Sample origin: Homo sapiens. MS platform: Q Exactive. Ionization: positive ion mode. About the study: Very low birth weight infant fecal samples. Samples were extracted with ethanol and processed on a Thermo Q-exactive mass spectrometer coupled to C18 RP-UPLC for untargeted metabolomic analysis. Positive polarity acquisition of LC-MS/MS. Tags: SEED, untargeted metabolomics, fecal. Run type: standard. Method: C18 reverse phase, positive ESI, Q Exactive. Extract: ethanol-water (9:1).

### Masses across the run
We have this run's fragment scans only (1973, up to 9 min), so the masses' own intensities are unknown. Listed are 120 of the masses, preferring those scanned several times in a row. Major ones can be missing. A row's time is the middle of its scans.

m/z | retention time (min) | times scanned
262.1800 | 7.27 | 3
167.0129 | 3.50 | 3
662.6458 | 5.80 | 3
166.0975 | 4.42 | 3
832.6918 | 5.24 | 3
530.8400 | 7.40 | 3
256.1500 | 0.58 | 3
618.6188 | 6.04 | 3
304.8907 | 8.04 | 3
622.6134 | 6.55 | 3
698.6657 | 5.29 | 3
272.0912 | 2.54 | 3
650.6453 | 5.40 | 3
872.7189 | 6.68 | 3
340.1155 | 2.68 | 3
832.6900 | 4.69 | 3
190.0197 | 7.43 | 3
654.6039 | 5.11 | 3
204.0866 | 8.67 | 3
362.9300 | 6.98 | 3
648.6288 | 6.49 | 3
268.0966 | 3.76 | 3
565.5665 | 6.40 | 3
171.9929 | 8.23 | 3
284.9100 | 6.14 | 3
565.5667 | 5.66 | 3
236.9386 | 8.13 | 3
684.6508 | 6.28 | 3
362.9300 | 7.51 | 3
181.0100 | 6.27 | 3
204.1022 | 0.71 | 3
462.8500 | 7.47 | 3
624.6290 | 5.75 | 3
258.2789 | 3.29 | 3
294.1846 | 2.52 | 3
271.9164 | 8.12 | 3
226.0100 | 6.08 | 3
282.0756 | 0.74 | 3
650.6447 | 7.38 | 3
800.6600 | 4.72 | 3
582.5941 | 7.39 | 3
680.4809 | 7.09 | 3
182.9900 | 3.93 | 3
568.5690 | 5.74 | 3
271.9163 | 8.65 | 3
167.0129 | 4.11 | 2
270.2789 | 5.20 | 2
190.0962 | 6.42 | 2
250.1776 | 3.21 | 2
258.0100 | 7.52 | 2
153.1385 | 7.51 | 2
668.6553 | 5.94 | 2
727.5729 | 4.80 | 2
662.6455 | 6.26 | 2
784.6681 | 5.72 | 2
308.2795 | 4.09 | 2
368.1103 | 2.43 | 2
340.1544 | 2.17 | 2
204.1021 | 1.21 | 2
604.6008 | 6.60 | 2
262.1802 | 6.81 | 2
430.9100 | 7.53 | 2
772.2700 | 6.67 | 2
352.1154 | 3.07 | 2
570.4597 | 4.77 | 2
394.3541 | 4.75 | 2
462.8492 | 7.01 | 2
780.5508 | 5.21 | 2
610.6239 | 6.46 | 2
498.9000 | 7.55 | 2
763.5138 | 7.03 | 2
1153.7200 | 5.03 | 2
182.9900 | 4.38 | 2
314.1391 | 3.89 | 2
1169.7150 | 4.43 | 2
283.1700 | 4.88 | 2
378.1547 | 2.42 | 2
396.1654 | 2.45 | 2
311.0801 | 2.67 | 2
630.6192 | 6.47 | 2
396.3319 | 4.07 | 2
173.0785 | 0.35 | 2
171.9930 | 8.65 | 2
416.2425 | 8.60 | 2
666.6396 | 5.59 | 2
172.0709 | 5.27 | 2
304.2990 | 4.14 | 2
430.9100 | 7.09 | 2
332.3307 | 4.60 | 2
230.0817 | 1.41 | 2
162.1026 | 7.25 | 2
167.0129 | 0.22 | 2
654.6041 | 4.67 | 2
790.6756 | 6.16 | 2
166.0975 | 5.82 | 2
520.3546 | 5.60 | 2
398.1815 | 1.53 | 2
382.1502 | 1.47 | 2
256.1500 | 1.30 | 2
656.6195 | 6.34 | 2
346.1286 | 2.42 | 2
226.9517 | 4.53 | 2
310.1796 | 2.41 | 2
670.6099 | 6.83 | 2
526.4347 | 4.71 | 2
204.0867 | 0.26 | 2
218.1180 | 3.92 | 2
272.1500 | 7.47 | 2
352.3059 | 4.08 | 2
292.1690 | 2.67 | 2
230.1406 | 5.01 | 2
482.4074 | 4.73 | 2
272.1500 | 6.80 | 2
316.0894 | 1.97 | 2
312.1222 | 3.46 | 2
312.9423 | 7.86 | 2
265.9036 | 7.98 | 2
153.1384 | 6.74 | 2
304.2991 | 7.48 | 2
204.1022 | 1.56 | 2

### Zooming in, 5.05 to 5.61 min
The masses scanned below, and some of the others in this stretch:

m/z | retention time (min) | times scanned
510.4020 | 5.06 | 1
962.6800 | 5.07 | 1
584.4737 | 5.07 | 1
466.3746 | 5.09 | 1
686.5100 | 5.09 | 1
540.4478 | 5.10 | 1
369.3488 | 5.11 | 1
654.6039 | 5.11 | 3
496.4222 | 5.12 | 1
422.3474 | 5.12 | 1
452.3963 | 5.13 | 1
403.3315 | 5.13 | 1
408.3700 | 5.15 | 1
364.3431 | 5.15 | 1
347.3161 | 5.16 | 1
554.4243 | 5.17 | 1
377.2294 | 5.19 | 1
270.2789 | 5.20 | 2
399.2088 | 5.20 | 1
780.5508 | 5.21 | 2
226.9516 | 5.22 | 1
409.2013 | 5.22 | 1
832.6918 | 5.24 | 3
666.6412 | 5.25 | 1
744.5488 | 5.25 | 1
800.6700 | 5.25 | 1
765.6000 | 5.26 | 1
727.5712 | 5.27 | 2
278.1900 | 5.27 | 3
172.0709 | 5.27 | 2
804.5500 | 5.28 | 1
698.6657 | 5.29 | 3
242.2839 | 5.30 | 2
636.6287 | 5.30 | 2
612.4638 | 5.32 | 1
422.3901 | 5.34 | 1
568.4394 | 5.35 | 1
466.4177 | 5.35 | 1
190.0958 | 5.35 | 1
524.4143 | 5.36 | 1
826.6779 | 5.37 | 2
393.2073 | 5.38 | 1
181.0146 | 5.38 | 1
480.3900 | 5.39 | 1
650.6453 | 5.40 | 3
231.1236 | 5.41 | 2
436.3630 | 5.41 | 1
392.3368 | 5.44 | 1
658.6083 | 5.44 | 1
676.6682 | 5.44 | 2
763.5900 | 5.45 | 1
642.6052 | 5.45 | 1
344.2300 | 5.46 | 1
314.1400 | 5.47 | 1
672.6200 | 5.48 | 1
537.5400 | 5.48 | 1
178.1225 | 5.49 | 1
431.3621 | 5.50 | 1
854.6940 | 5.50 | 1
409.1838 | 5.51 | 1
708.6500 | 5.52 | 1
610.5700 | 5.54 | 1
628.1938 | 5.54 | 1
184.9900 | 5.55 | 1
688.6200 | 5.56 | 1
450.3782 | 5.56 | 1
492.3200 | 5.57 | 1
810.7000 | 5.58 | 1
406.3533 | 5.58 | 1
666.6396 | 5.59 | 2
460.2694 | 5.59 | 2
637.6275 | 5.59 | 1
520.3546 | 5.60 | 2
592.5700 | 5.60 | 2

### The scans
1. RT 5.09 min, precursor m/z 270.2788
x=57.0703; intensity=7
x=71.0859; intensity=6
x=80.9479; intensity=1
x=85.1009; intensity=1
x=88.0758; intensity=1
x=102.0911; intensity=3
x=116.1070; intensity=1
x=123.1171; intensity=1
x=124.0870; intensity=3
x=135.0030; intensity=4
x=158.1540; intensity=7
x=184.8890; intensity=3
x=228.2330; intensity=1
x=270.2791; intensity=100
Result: C17H36NO+; most likely C17H35NO as [M+H]+. No structure assigned. (p = 0.93).
Fragment ions: 270.2791 C17H36NO+ precursor | 228.2330 C14H30NO+ loss of C3H6 | 158.1540 C9H20NO+ loss of C8H16 | 123.1171 C9H15+ | 116.1070 C6H14NO+ loss of C11H22 | 102.0911 C5H12NO+ loss of C12H24 | 88.0758 C4H10NO+ loss of C13H26 | 85.1009 C6H13+ loss of C11H23NO | 71.0859 C5H11+ loss of C12H25NO | 57.0703 C4H9+
Structure candidates for C17H35NO [M+H]+, most likely first: N,N-bis(2-ethylhexyl)formamide, CCCCC(CC)CN(C=O)CC(CC)CCCC: 24% | N-octylnonanamide, CCCCCCCCNC(=O)CCCCCCCC: 6% | N,N-dioctylformamide, CCCCCCCCN(C=O)CCCCCCCC: 4% | not listed: 66%

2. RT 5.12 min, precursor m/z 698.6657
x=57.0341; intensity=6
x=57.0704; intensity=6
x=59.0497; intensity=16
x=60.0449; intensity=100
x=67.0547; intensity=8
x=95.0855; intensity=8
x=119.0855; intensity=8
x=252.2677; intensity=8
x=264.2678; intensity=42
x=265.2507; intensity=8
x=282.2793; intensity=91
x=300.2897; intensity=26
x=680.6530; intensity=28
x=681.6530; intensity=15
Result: Composition C43H88NO5+; not identified further. (p = 1.00). Likely class: Sphingolipids.
Fragment ions: 680.6530 C43H86NO4+ loss of H2O | 300.2897 C18H38NO2+ | 282.2793 C18H36NO+ | 264.2678 C18H34N+ | 252.2677 C17H34N+ | 119.0855 C9H11+ | 95.0855 C7H11+ | 67.0547 C5H7+ | 60.0449 C2H6NO+ | 59.0497 C3H7O+ | 57.0704 C4H9+ | 57.0341 C3H5O+

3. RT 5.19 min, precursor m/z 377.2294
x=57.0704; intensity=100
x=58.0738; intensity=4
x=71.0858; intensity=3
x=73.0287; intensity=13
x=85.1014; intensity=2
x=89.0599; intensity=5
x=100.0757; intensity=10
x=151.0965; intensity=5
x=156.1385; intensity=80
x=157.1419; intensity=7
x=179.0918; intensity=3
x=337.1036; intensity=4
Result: Best ion formula, uncertain: C22H33O5+. Possibly formed in the source. (p = 0.84).
Fragment ions: 151.0965 C6H15O4+ | 73.0287 C3H5O2+ | 57.0704 C4H9+

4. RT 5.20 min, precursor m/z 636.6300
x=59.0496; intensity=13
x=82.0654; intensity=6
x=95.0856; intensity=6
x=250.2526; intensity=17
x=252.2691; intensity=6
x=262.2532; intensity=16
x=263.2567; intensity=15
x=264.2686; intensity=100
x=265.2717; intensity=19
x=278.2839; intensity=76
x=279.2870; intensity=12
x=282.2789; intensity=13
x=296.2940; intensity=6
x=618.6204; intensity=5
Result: Cer 41:1;O2, C41H81NO3, [M+H]+; ceramide by its class-specific fragments.
Fragment ions: 618.6204 C41H80NO2+ loss of H2O | 296.2940 C19H38NO+ | 282.2789 C18H36NO+ | 278.2839 C19H36N+ | 264.2686 C18H34N+ | 262.2532 C18H32N+ | 252.2691 C17H34N+ | 250.2526 C17H32N+ | 95.0856 C7H11+ | 82.0654 C5H8N+ | 59.0496 C3H7O+

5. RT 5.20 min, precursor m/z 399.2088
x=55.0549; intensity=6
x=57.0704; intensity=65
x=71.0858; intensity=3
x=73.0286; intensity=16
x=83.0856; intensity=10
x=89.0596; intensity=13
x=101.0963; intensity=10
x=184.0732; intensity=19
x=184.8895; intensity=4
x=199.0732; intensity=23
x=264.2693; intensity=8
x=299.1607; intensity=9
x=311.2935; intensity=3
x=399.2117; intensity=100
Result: By mass alone: 89.0596 C4H9O2+, 83.0856 C6H11+, 73.0286 C3H5O2+, 71.0858 C5H11+, 57.0704 C4H9+, 55.0549 C4H7+. Possible markers: 89.0596 (polyethylene glycol unit).

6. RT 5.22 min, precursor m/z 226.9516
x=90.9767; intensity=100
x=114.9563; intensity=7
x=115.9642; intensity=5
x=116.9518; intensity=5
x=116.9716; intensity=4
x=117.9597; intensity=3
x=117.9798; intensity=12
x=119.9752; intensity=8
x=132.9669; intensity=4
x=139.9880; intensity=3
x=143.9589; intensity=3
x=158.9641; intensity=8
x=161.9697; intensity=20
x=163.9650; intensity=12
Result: Reads as salt cluster ion. (p = 0.80)

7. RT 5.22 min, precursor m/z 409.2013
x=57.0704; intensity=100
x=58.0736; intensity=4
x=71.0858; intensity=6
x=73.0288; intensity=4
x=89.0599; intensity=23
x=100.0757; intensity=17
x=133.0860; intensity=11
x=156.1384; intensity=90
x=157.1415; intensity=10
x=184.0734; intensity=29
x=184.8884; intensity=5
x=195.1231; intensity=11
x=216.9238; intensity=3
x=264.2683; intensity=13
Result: [M+H]+ of C18H36N2O2S3; best candidate, uncertain: S-(dibutylcarbamoyldisulfanyl) N,N-dibutylcarbamothioate, CCCCN(CCCC)C(=O)SSSC(=O)N(CCCC)CCCC. (p = 0.62).
Fragment ions: 156.1384 C9H18NO+ | 100.0757 C5H10NO+ | 73.0288 C3H5O2+ | 71.0858 C5H11+ | 57.0704 C4H9+
Structure candidates for C18H36N2O2S3 [M+H]+, most likely first: S-(dibutylcarbamoyldisulfanyl) N,N-dibutylcarbamothioate, CCCCN(CCCC)C(=O)SSSC(=O)N(CCCC)CCCC: 62% | not listed: 38%

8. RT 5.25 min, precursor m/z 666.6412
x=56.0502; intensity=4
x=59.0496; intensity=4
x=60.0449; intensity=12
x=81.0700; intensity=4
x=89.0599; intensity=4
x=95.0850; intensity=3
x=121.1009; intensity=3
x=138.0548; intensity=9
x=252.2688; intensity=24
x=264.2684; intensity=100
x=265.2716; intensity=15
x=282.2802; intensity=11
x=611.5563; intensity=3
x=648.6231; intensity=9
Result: C42H84NO4+; most likely C42H83NO4 as [M+H]+. No structure assigned. (p = 0.94).
Fragment ions: 282.2802 C18H36NO+ | 264.2684 C18H34N+ | 252.2688 C17H34N+ | 138.0548 C7H8NO2+ | 60.0449 C2H6NO+

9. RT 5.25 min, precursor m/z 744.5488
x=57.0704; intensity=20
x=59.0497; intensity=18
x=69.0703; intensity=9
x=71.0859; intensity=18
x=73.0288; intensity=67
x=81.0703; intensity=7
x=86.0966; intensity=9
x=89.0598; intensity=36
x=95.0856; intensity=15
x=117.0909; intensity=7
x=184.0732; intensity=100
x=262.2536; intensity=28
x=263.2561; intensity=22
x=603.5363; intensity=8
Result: By mass alone: 95.0856 C7H11+, 89.0598 C4H9O2+, 86.0966 C5H12N+, 81.0703 C6H9+, 73.0288 C3H5O2+, 71.0859 C5H11+, 69.0703 C5H9+, 59.0497 C3H7O+, 57.0704 C4H9+. Possible markers: 89.0598 (polyethylene glycol unit).

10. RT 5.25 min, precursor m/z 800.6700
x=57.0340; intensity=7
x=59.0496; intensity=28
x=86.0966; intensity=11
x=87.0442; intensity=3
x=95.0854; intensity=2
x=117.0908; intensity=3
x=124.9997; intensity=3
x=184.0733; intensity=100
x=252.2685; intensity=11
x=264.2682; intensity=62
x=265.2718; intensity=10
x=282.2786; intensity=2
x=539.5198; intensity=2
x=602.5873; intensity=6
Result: By mass alone: 86.0966 C5H12N+, 59.0496 C3H7O+, 57.0340 C3H5O+.

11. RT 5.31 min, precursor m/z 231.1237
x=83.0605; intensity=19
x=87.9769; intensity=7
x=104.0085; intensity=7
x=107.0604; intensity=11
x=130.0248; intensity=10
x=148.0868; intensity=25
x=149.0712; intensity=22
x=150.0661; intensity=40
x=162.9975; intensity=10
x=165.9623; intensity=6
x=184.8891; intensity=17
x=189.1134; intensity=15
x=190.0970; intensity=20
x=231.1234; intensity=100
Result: Composition C12H15N4O+; not identified further. (p = 1.00).
Fragment ions: 231.1234 C12H15N4O+ precursor | 190.0970 C10H12N3O+ loss of C2H3N | 189.1134 C10H13N4+ loss of C2H2O | 150.0661 C7H8N3O+ loss of C5H7N | 149.0712 C8H9N2O+ loss of C4H6N2 | 148.0868 C8H10N3+ loss of C4H5NO | 107.0604 C6H7N2+ loss of C6H8N2O | 83.0605 C4H7N2+ loss of C8H8N2O

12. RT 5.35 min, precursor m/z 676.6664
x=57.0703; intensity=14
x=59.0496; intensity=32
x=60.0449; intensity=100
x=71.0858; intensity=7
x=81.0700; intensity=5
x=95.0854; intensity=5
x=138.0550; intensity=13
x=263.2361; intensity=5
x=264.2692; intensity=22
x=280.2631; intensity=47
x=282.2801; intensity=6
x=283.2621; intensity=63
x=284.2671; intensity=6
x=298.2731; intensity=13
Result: By mass alone: 81.0700 C6H9+, 71.0858 C5H11+, 60.0449 C2H6NO+, 59.0496 C3H7O+, 57.0703 C4H9+.

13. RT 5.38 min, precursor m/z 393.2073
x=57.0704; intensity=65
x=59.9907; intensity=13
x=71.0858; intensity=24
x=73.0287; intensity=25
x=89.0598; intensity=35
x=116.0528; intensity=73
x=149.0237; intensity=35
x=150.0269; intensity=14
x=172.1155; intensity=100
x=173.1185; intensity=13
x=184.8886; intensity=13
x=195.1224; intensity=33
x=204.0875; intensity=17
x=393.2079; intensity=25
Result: By mass alone: 89.0598 C4H9O2+, 73.0287 C3H5O2+, 71.0858 C5H11+, 57.0704 C4H9+. Possible markers: 89.0598 (polyethylene glycol unit).

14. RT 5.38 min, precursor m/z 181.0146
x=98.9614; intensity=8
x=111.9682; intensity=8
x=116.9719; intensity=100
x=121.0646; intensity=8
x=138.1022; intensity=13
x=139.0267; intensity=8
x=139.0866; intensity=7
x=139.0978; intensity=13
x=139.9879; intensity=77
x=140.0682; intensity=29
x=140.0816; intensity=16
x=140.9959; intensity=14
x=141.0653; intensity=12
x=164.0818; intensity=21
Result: Reads as nickel adduct ion (NiC6H9N3+). (p = 0.54)

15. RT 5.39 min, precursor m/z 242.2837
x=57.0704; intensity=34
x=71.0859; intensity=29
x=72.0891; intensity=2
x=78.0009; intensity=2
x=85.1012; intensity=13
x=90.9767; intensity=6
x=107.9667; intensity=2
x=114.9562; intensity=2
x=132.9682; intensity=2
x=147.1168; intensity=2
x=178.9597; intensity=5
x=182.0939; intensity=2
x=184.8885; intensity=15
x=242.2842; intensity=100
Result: Composition C16H36N+; not identified further. (p = 0.96). Likely class: Organonitrogen compounds. A better scan would help confirm this.
Fragment ions: 242.2842 C16H36N+ precursor | 85.1012 C6H13+ loss of C10H23N | 71.0859 C5H11+ loss of C11H25N | 57.0704 C4H9+ loss of C12H27N

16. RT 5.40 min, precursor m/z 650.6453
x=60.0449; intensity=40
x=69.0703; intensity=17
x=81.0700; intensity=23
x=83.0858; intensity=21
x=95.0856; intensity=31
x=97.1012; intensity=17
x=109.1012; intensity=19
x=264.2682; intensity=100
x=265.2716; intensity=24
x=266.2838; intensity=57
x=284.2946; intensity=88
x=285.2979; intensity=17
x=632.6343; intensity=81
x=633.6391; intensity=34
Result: Level 3: Cer 18:1;O2/24:0 | C42H83NO3 | [M+H]+.
Fragment ions: 632.6343 C42H82NO2+ loss of H2O | 284.2946 C18H38NO+ | 266.2838 C18H36N+ | 264.2682 C18H34N+ | 109.1012 C8H13+ | 97.1012 C7H13+ | 95.0856 C7H11+ | 83.0858 C6H11+ | 81.0700 C6H9+ | 69.0703 C5H9+ | 60.0449 C2H6NO+

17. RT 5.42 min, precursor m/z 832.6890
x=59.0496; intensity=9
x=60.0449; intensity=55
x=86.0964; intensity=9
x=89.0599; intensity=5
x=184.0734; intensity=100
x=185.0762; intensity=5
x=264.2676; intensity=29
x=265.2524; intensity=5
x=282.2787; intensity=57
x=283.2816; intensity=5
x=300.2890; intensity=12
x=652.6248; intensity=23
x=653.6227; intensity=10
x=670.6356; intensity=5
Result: Neutral losses: C6H12O6 to 652.6248. By mass alone: 86.0964 C5H12N+, 60.0449 C2H6NO+, 59.0496 C3H7O+.

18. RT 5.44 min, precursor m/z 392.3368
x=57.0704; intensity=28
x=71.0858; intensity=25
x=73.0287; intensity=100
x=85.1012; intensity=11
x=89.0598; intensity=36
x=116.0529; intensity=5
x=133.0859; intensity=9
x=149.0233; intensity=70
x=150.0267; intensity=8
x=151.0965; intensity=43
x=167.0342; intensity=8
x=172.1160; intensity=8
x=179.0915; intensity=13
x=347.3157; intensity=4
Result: C21H46NO5+; most likely C21H42O5 as [M+NH4]+. No structure assigned. (p = 0.78).
Fragment ions: 347.3157 C20H43O4+ loss of CH3NO | 179.0915 C7H15O5+ | 151.0965 C6H15O4+ | 85.1012 C6H13+ | 73.0287 C3H5O2+ | 71.0858 C5H11+ | 57.0704 C4H9+
Structure candidates for C21H42O5 [M+NH4]+, most likely first: CCCCCCCCCCCCCCOCCOCCOCCOC=O (in silico): 19% | not listed: 81%

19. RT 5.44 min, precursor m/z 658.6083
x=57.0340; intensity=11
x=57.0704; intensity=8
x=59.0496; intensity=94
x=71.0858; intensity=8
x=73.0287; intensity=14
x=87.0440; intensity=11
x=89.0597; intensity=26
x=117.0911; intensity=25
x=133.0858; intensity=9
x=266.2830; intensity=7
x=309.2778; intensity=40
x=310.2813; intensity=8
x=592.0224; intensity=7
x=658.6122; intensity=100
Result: Probably Cer 41:1;O2, C41H81NO3, as [M+Na]+. This ion alone may not settle the call. (p = 0.86).
Fragment ions: 658.6122 C41H81NNaO3+ precursor | 266.2830 C18H36N+ | 117.0911 C6H13O2+ | 87.0440 C4H7O2+ | 73.0287 C3H5O2+ | 71.0858 C5H11+ | 59.0496 C3H7O+ | 57.0704 C4H9+ | 57.0340 C3H5O+

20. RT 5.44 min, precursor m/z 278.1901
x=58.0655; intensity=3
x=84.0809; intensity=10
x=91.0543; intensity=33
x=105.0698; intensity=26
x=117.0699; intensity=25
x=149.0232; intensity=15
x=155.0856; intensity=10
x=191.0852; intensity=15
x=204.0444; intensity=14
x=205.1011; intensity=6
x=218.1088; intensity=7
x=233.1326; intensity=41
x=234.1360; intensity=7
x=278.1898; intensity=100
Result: Composition C20H24N+; not identified further. (p = 1.00). Likely class: Dibenzocycloheptenes.
Fragment ions: 278.1898 C20H24N+ precursor | 233.1326 C18H17+ loss of C2H7N | 218.1088 C17H14+• | 205.1011 C16H13+ loss of C4H11N | 191.0852 C15H11+ loss of C5H13N | 155.0856 C12H11+ loss of C8H13N | 117.0699 C9H9+ loss of C11H15N | 105.0698 C8H9+ loss of C12H15N | 91.0543 C7H7+ loss of C13H17N | 84.0809 C5H10N+ loss of C15H14 | 58.0655 C3H8N+

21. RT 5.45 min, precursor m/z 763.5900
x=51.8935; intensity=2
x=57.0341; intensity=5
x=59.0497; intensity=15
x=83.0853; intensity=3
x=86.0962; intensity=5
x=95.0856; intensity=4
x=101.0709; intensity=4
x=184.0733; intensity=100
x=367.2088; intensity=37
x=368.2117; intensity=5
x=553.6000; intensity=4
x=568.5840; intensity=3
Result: By mass alone: 86.0962 C5H12N+, 59.0497 C3H7O+.

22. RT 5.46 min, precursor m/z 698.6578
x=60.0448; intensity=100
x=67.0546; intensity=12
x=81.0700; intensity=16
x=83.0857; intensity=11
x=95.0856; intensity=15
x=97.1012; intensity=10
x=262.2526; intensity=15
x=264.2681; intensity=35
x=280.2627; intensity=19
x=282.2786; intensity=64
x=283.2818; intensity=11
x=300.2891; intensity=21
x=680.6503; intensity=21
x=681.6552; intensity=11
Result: Candidate ion formulas, none certain: C43H89NO3P+ 0.14. Neutral losses: H2O to 680.6503. By mass alone: 97.1012 C7H13+, 95.0856 C7H11+, 83.0857 C6H11+, 81.0700 C6H9+, 67.0546 C5H7+, 60.0448 C2H6NO+.

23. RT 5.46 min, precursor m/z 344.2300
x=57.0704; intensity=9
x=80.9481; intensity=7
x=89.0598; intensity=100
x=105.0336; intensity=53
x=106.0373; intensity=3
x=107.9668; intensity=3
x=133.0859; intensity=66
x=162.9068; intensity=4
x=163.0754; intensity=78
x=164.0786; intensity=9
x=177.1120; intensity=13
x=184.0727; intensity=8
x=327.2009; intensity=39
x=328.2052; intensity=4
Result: [M+NH4]+ of C14H30O8, probably heptaethylene glycol, OCCOCCOCCOCCOCCOCCOCCO. (p = 0.88). Likely class: Organooxygen compounds.
Fragment ions: 327.2009 C14H31O8+ loss of NH3 | 177.1120 C8H17O4+ | 163.0754 C10H11O2+ | 133.0859 C6H13O3+ | 105.0336 C7H5O+ | 89.0598 C4H9O2+ | 57.0704 C4H9+
Structure candidates for C14H30O8 [M+NH4]+, most likely first: heptaethylene glycol, OCCOCCOCCOCCOCCOCCOCCO: 88% | not listed: 12%

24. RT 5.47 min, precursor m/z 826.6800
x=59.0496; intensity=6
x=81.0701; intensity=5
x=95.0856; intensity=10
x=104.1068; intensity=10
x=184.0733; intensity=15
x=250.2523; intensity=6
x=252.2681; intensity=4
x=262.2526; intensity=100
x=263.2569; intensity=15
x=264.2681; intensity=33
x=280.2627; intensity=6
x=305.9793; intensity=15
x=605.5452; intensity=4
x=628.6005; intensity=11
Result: Best ion formula, uncertain: C48H92NO9+. A better scan would help confirm this. (p = 0.67).
Fragment ions: 280.2627 C18H34NO+ | 264.2681 C18H34N+ | 262.2526 C18H32N+ | 250.2523 C17H32N+ | 104.1068 C5H14NO+ | 95.0856 C7H11+ | 81.0701 C6H9+ | 59.0496 C3H7O+

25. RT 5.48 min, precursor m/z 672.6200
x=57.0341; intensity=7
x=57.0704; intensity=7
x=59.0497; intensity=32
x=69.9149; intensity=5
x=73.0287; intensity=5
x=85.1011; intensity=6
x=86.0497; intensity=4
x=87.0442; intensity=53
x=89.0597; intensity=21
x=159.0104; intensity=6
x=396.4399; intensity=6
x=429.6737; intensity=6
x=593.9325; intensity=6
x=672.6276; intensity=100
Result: By mass alone: 89.0597 C4H9O2+, 87.0442 C4H7O2+, 85.1011 C6H13+, 73.0287 C3H5O2+, 59.0497 C3H7O+, 57.0704 C4H9+, 57.0341 C3H5O+. Possible markers: 89.0597 (polyethylene glycol unit).

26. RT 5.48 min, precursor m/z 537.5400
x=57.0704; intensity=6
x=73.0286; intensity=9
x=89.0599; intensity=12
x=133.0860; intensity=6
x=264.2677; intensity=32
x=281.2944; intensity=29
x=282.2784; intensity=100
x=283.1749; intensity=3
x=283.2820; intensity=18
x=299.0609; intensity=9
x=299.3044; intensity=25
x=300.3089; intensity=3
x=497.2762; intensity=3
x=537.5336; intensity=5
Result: Tentatively N-[2-(hexadecanoylamino)ethyl]hexadecanamide, CCCCCCCCCCCCCCCC(=O)NCCNC(=O)CCCCCCCCCCCCCCC or a related isomer (C34H68N2O2, [M+H]+). (p = 0.69).
Fragment ions: 537.5336 C34H69N2O2+ precursor | 299.3044 C18H39N2O+ | 282.2784 C18H36NO+ | 281.2944 C18H37N2+ | 264.2677 C18H34N+ | 73.0286 C3H5O2+ | 57.0704 C4H9+

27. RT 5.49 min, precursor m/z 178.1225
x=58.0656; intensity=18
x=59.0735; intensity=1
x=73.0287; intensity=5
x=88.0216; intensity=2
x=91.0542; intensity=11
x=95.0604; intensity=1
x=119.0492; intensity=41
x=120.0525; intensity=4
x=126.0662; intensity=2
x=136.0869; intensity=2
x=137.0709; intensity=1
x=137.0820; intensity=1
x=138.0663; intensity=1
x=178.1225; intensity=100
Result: Composition C11H16NO+; not identified further. A better scan would help confirm this. (p = 0.98).
Fragment ions: 178.1225 C11H16NO+ precursor | 119.0492 C8H7O+ loss of C3H9N | 91.0542 C7H7+ loss of C4H9NO | 58.0656 C3H8N+ loss of C8H8O
Structure candidates for C11H16NO [M]+, most likely first: (2-formylphenyl)methyl-trimethylazanium, C[N+](C)(C)Cc1ccccc1C=O: 7% | (3-formylphenyl)methyl-trimethylazanium, C[N+](C)(C)Cc1cccc(C=O)c1: 4% | not listed: 89%

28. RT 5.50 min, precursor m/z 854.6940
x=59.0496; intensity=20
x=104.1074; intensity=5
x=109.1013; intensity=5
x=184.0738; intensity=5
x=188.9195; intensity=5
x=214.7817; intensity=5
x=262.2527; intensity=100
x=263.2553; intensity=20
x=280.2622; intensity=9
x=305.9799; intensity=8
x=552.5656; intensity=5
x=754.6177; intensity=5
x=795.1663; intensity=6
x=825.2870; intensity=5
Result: Best ion formula, uncertain: C46H96NO12+. This ion alone may not settle the call. (p = 0.73).
Fragment ions: 754.6177 C44H84NO8+ | 280.2622 C18H34NO+ | 262.2527 C18H32N+ | 109.1013 C8H13+ | 104.1074 C5H14NO+ | 59.0496 C3H7O+

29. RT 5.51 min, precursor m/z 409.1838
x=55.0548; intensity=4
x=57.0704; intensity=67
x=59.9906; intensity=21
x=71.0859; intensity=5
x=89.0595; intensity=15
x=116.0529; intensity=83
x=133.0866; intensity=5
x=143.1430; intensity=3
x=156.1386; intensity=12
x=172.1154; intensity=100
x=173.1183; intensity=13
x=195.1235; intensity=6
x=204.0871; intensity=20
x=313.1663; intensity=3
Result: Best ion formula, uncertain: C16H34KO9+. This ion alone may not settle the call. Much of the strong signal is not assigned to this ion.

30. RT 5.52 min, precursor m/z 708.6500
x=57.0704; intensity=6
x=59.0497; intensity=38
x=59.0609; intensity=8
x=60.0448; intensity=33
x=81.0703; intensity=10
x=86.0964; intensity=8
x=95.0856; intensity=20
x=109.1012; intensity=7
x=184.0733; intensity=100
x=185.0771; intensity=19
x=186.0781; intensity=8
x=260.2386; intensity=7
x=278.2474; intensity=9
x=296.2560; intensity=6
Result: By mass alone: 109.1012 C8H13+, 95.0856 C7H11+, 86.0964 C5H12N+, 81.0703 C6H9+, 60.0448 C2H6NO+, 59.0609 C2H7N2+, 59.0497 C3H7O+, 57.0704 C4H9+.

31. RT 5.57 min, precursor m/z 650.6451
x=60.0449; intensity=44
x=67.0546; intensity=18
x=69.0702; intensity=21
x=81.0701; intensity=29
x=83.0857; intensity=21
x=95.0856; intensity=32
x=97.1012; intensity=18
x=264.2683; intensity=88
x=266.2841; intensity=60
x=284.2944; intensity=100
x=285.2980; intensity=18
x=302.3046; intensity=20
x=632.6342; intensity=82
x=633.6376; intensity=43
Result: ceramide; Cer 18:1;O2/24:0; C42H83NO3; [M+H]+. Double-bond positions are not determined.
Fragment ions: 632.6342 C42H82NO2+ loss of H2O | 302.3046 C18H40NO2+ | 284.2944 C18H38NO+ | 266.2841 C18H36N+ | 264.2683 C18H34N+ | 97.1012 C7H13+ | 95.0856 C7H11+ | 83.0857 C6H11+ | 81.0701 C6H9+ | 69.0702 C5H9+ | 67.0546 C5H7+ | 60.0449 C2H6NO+

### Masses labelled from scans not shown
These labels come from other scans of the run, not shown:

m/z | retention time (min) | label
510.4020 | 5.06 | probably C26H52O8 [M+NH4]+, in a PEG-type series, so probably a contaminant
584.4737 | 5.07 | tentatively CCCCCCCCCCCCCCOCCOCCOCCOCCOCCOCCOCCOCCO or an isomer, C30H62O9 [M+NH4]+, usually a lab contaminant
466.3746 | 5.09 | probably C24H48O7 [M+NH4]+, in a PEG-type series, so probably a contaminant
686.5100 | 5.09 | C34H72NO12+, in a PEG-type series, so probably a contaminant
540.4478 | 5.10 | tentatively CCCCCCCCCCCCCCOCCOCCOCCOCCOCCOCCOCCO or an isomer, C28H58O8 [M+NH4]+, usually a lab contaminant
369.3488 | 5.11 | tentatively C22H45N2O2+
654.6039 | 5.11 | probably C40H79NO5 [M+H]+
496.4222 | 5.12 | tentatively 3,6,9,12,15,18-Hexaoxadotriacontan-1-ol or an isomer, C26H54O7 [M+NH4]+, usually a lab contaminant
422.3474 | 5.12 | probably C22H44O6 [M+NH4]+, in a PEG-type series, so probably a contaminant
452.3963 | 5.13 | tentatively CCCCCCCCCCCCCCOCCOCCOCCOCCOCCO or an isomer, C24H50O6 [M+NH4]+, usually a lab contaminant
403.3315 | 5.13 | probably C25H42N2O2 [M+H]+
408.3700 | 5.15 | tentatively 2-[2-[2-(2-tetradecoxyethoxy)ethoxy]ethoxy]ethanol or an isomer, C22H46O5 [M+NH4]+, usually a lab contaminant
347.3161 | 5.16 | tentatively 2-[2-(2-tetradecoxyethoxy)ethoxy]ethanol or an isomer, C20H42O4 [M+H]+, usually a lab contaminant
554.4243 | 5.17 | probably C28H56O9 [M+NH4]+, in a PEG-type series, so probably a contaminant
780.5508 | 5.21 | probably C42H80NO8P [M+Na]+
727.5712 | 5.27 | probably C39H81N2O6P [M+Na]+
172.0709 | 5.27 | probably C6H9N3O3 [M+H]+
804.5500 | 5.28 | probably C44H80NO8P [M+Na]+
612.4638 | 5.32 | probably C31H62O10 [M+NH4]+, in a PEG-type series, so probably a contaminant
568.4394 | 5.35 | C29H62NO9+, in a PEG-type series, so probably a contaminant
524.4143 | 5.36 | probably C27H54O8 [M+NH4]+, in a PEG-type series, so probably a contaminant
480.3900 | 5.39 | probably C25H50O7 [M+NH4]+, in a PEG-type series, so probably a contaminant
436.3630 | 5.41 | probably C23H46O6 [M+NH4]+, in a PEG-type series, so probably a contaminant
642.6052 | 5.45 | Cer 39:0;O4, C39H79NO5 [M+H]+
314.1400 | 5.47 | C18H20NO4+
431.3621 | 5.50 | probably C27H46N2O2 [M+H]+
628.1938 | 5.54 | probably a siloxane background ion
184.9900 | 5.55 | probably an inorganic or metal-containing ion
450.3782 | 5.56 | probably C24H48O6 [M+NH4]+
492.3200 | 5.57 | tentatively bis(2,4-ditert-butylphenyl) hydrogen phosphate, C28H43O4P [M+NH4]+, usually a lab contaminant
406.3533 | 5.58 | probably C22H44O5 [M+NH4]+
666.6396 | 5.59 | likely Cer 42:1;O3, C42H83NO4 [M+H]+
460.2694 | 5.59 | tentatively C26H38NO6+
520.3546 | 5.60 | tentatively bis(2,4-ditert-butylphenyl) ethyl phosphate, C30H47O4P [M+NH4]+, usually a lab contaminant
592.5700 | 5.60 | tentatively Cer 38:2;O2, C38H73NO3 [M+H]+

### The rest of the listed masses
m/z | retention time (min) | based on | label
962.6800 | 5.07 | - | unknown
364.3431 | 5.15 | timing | probably [M+NH4]+ of the molecule that gives 347.3161 (tentatively 2-[2-(2-tetradecoxyethoxy)ethoxy]ethanol or an isomer), usually a lab contaminant
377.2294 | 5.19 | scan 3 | tentatively C22H33O5+
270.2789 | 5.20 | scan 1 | probably C17H35NO [M+H]+
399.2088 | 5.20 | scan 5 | unknown
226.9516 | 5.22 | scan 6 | probably a salt cluster ion
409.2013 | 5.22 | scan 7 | tentatively S-(dibutylcarbamoyldisulfanyl) N,N-dibutylcarbamothioate, C18H36N2O2S3 [M+H]+, usually a lab contaminant
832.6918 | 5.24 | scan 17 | unknown
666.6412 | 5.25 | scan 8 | probably C42H83NO4 [M+H]+
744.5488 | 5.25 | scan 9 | unknown
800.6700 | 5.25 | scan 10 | unknown
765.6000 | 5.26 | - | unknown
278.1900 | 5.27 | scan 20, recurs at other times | C20H24N+ (perhaps background, or a peak's tail)
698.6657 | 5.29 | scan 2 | C43H88NO5+
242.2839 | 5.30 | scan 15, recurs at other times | probably C16H36N+ (perhaps background, or a peak's tail)
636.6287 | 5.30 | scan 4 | Cer 41:1;O2, C41H81NO3 [M+H]+
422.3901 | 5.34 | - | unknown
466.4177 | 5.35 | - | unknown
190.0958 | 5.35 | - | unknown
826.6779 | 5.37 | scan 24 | tentatively C48H92NO9+
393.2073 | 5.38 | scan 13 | unknown
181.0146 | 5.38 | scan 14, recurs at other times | probably a nickel adduct ion (perhaps background, or a peak's tail)
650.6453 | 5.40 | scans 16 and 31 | Cer 18:1;O2/24:0, C42H83NO3 [M+H]+
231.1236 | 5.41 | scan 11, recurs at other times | C12H15N4O+ (perhaps background, or a peak's tail)
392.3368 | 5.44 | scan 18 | probably C21H42O5 [M+NH4]+, in a PEG-type series, so probably a contaminant
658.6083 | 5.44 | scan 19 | likely Cer 41:1;O2, C41H81NO3 [M+Na]+
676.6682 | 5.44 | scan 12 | unknown
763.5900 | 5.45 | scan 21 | unknown
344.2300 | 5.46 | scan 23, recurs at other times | likely heptaethylene glycol, C14H30O8 [M+NH4]+, usually a lab contaminant (perhaps background, or a peak's tail)
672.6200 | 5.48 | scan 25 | unknown
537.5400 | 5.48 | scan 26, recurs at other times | tentatively N-[2-(hexadecanoylamino)ethyl]hexadecanamide or an isomer, C34H68N2O2 [M+H]+, usually a lab contaminant (perhaps background, or a peak's tail)
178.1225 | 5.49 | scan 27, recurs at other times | probably C11H16NO+ (perhaps background, or a peak's tail)
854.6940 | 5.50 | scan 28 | tentatively C46H96NO12+
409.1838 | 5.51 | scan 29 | tentatively C16H34KO9+ (the spectrum may be mixed)
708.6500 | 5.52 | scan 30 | unknown
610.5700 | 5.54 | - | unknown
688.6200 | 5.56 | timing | probably [M+Na]+ of the molecule that gives 666.6396 (likely Cer 42:1;O3)
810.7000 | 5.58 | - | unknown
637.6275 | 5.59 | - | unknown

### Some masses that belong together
- At 5.16 min, 2 masses probably come from one molecule, tentatively 2-[2-(2-tetradecoxyethoxy)ethoxy]ethanol or an isomer (C20H42O4), usually a lab contaminant: 347.3161 [M+H]+ and 364.3431 [M+NH4]+.
- At 5.59 min, 2 masses probably come from one molecule, likely Cer 42:1;O3 (C42H83NO4): 666.6396 [M+H]+ and 688.6200 [M+Na]+.